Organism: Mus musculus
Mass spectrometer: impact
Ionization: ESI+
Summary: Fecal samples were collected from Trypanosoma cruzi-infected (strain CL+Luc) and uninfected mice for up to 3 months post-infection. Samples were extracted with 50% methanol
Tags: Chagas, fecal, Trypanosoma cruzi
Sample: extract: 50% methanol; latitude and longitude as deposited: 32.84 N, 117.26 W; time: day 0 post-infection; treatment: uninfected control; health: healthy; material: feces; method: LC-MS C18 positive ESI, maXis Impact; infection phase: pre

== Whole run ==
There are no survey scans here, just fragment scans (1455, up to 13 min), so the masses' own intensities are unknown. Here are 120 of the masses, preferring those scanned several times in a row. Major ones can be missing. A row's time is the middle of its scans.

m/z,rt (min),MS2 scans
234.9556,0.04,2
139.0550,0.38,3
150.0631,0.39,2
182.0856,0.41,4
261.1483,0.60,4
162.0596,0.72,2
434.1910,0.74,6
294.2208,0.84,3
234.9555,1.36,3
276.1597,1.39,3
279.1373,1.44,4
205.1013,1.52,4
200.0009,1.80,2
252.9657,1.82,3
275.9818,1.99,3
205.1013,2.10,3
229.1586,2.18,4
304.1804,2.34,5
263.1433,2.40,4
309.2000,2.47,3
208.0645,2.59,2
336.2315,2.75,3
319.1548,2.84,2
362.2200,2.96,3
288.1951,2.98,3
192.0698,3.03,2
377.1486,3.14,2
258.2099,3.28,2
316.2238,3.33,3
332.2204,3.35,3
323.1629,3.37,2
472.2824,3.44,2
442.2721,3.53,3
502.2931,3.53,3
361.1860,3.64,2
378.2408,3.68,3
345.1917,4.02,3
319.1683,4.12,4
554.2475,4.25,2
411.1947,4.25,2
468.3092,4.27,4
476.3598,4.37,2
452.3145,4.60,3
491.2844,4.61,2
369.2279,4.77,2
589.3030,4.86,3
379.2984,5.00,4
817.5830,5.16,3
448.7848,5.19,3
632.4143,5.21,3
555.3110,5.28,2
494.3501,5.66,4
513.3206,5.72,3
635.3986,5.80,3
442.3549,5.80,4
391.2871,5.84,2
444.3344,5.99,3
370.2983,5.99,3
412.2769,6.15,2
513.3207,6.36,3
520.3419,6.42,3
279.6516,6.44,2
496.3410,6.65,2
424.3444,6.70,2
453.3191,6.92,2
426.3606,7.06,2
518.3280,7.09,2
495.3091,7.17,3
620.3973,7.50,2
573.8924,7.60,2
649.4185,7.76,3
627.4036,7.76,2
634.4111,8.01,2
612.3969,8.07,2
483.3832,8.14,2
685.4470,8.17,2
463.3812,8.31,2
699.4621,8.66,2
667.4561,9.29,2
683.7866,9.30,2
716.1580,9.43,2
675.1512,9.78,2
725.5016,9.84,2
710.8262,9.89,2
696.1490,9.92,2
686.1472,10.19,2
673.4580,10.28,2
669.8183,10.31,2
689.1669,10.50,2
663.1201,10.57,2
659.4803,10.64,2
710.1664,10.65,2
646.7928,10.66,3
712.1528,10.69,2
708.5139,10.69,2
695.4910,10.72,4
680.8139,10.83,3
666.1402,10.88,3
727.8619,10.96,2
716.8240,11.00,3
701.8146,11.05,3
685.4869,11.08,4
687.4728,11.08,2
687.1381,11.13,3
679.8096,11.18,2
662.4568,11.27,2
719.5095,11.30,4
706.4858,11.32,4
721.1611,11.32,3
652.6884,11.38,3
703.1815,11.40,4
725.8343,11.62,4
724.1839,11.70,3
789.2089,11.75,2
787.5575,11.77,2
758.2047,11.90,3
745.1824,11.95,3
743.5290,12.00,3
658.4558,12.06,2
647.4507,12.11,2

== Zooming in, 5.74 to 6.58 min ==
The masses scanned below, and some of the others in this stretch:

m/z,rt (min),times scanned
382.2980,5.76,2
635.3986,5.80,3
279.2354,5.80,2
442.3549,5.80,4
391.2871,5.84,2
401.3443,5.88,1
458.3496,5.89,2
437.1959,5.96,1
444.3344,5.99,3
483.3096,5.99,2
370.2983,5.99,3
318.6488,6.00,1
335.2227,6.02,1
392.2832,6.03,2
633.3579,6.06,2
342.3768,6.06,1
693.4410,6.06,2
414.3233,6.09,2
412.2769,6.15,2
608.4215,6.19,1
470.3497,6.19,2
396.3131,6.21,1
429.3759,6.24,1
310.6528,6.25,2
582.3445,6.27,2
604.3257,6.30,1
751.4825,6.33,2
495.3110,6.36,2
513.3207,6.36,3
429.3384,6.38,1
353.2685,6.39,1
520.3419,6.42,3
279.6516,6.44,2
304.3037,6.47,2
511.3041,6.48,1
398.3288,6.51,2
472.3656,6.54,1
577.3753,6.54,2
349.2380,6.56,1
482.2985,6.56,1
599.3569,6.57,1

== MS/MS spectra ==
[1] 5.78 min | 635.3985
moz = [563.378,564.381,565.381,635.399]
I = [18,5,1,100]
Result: Ion C30H60NaO12+, likely [M+Na]+ of C30H60O12; structure open. This ion alone may not settle the call. Confidence 0.76.

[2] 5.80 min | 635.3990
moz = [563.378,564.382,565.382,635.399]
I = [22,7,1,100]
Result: Ion C30H60NaO12+, likely [M+Na]+ of C30H60O12; structure open. This ion alone may not settle the call. Confidence 0.77.

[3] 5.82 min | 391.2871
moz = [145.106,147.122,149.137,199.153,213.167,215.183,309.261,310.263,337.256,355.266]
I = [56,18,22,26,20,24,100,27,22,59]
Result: Composition C24H39O4+; not identified further. This scan alone may not settle the call. Much of the strong signal is not assigned to this ion.

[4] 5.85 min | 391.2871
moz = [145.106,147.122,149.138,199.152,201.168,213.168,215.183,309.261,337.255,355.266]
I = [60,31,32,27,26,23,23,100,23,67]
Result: Composition C24H39O4+; not identified further. This scan alone may not settle the call. Much of the strong signal is not assigned to this ion.

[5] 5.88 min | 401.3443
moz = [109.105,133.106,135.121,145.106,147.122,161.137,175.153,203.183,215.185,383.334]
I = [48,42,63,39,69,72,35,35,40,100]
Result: Composition C27H45O2+; not identified further. Much of the strong signal is not assigned to this ion.

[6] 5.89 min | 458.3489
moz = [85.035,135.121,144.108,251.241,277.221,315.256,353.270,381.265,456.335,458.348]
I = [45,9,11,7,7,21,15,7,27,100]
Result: Ion formula probably C25H48NO6+.

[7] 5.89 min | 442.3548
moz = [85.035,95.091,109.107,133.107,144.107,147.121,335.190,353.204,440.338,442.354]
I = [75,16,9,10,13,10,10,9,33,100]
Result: Ion formula probably C25H48NO5+. This scan alone may not settle the call.

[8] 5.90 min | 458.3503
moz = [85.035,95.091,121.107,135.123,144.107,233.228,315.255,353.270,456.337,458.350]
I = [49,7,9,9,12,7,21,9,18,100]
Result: Ion formula probably C25H48NO6+.

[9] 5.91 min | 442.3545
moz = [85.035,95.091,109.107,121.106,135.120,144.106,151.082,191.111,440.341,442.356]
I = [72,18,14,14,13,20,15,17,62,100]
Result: Ion formula probably C25H48NO5+. This scan alone may not settle the call. Much of the strong signal is not assigned to this ion.

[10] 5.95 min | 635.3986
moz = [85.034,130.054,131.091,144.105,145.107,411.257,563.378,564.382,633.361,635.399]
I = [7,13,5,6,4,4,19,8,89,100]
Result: Composition C30H60NaO12+; not identified further. This ion alone may not settle the call.

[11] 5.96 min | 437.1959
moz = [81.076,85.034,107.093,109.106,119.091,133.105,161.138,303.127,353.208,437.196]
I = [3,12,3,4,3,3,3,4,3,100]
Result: Composition C24H30NaO6+; not identified further. This ion alone may not settle the call.

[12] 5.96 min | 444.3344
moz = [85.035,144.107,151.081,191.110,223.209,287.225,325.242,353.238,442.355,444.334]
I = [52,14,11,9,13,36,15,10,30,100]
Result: Ion formula probably C24H46NO6+.

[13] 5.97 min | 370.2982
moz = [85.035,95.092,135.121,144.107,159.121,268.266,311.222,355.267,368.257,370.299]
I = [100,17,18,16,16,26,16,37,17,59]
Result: Composition C21H40NO4+; not identified further. Much of the strong signal is not assigned to this ion.

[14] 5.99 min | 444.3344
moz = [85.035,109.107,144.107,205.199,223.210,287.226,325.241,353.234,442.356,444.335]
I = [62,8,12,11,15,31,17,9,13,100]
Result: Ion formula probably C24H46NO6+.

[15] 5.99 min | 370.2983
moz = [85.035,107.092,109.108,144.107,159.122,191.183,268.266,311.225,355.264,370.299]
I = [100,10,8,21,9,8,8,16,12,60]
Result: Composition C21H40NO4+; not identified further. Much of the strong signal is not assigned to this ion.

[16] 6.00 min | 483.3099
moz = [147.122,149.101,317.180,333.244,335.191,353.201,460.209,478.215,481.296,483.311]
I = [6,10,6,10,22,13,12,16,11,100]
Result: No confident formula. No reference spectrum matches.

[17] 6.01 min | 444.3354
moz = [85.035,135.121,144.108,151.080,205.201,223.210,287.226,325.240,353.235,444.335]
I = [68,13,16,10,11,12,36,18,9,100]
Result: Ion formula probably C24H46NO6+.

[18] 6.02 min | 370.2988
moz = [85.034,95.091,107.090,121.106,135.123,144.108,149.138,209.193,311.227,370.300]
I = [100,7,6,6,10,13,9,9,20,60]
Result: Composition C21H40NO4+; not identified further. Much of the strong signal is not assigned to this ion.

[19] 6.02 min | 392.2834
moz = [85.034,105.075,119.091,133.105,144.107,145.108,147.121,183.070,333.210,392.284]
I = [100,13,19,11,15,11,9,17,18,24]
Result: Ion formula probably C23H38NO4+. This scan alone may not settle the call. Much of the strong signal is not assigned to this ion.

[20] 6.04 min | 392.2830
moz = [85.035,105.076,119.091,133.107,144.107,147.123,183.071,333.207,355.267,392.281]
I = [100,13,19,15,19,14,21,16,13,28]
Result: Ion formula probably C23H38NO4+. This scan alone may not settle the call. Much of the strong signal is not assigned to this ion.

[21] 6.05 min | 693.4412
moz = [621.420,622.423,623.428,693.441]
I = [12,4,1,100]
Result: Ion C33H66NaO13+, likely [M+Na]+ of C33H66O13; structure open. This ion alone may not settle the call. Confidence 0.89.

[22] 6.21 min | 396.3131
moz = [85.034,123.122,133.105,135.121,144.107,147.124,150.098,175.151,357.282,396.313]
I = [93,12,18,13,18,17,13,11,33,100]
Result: Ion formula probably C23H42NO4+. Much of the strong signal is not assigned to this ion.

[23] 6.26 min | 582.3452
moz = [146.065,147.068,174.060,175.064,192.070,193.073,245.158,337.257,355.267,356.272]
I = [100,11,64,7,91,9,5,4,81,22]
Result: Composition C34H48NO7+; not identified further. This scan alone may not settle the call.

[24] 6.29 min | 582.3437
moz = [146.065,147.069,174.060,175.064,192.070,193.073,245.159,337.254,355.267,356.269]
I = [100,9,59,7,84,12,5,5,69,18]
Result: Composition C34H48NO7+; not identified further. This scan alone may not settle the call.

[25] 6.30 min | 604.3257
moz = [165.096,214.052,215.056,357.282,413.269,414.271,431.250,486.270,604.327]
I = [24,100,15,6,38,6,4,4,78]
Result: Ion C34H47NNaO7+, likely [M+Na]+ of C34H47NO7; structure open. Confidence 0.84. Likely class: Steroids and steroid derivatives. This ion alone may not settle the call.
Peak formulas, by exact mass:
- 604.327 C34H47NNaO7+ (precursor)
- 486.270 C31H36NO4+
- 357.282 C24H37O2+
- 214.052 C12H8NO3+

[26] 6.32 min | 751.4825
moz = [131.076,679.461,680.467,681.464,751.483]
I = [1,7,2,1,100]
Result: Ion formula probably C36H72NaO14+. This ion alone may not settle the call. Confidence 0.79.

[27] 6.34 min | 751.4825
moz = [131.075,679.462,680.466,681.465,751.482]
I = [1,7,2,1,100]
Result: Ion formula probably C36H72NaO14+. This ion alone may not settle the call. Confidence 0.80.

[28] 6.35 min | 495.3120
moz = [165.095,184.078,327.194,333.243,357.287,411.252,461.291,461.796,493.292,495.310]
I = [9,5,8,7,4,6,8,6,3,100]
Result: No confident formula. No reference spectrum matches.

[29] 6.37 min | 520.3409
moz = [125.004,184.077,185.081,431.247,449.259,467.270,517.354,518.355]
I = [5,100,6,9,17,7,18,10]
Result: Ion C26H51NO7P+, likely [M+H]+ of C26H50NO7P; structure open. Confidence 0.87. Likely class: Glycerophospholipids. This scan alone may not settle the call.
Peak formulas, by exact mass:
- 184.077 C12H10NO+

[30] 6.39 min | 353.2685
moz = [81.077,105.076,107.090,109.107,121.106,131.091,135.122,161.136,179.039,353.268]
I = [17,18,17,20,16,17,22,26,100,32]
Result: Ion formula probably C21H37O4+. This scan alone may not settle the call. Much of the strong signal is not assigned to this ion.

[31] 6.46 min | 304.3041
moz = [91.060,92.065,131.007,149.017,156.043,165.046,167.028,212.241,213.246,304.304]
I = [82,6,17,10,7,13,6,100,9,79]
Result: Composition C21H38N+; not identified further. This scan alone may not settle the call. Much of the strong signal is not assigned to this ion.

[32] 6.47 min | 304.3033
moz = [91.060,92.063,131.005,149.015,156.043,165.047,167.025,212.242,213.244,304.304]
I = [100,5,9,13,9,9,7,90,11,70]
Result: Composition C21H38N+; not identified further. This scan alone may not settle the call. Much of the strong signal is not assigned to this ion.

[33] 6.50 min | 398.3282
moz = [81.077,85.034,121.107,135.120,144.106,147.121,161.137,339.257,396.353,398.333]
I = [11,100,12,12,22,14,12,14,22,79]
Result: Composition C23H44NO4+; not identified further. Much of the strong signal is not assigned to this ion.

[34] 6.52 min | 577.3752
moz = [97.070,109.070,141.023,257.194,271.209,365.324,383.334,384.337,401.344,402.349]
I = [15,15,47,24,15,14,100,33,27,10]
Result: Ion C33H53O8+, likely [M+H]+ of C33H52O8; structure open. Confidence 0.87. Likely class: Steroids and steroid derivatives.
Peak formulas, by exact mass:
- 401.344 C27H45O2+
- 383.334 C27H43O+
- 365.324 C27H41+
- 271.209 C19H27O+
- 257.194 C18H25O+

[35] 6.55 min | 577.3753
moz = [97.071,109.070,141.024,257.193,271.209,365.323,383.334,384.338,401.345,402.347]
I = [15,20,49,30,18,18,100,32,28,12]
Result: Ion C33H53O8+, likely [M+H]+ of C33H52O8; structure open. Confidence 0.87.
Peak formulas, by exact mass:
- 401.345 C27H45O2+
- 383.334 C27H43O+
- 365.323 C27H41+
- 271.209 C19H27O+
- 257.193 C18H25O+

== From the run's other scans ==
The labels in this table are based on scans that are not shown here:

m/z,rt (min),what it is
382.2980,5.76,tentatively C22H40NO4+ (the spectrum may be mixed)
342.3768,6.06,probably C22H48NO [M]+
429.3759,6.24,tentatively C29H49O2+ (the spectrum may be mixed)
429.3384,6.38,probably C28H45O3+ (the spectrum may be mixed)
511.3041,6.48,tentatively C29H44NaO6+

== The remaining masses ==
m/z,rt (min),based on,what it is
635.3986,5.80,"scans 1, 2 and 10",probably C30H60O12 [M+Na]+
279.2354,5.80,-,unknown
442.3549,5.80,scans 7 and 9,tentatively C25H48NO5+
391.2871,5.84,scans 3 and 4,probably C24H39O4+ (the spectrum may be mixed)
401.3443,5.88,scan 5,probably C27H45O2+ (the spectrum may be mixed)
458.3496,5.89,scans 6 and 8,tentatively C25H48NO6+
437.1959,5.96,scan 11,probably C24H30NaO6+
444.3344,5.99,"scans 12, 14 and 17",tentatively C24H46NO6+
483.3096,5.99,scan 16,unknown
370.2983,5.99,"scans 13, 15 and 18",probably C21H40NO4+ (the spectrum may be mixed)
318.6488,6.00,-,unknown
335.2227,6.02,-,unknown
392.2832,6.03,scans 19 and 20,tentatively C23H38NO4+ (the spectrum may be mixed)
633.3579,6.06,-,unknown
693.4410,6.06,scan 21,probably C33H66O13 [M+Na]+
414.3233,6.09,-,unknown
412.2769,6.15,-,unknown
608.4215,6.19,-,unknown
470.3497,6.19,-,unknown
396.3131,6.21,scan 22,tentatively C23H42NO4+ (the spectrum may be mixed)
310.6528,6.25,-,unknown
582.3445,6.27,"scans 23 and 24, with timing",probably [M+H]+ of the molecule that gives 604.3257 (C34H47NO7)
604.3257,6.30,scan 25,probably C34H47NO7 [M+Na]+
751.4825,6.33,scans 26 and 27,tentatively C36H72NaO14+
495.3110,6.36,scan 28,unknown
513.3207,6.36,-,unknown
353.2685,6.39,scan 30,tentatively C21H37O4+ (the spectrum may be mixed)
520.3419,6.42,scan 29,probably C26H50NO7P [M+H]+
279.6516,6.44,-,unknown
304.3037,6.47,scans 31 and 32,probably C21H38N+ (the spectrum may be mixed)
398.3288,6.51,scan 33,probably C23H44NO4+ (the spectrum may be mixed)
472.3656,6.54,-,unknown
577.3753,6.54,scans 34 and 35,probably C33H52O8 [M+H]+
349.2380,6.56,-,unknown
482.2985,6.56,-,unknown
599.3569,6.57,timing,probably [M+Na]+ of the molecule that gives 577.3753 (C33H52O8)

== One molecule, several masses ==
- At 6.30 min, 2 masses probably come from one molecule, C34H47NO7: 604.3257 [M+Na]+ and 582.3445 [M+H]+.
- At 6.54 min, 2 masses probably come from one molecule, C33H52O8: 577.3753 [M+H]+ and 599.3569 [M+Na]+.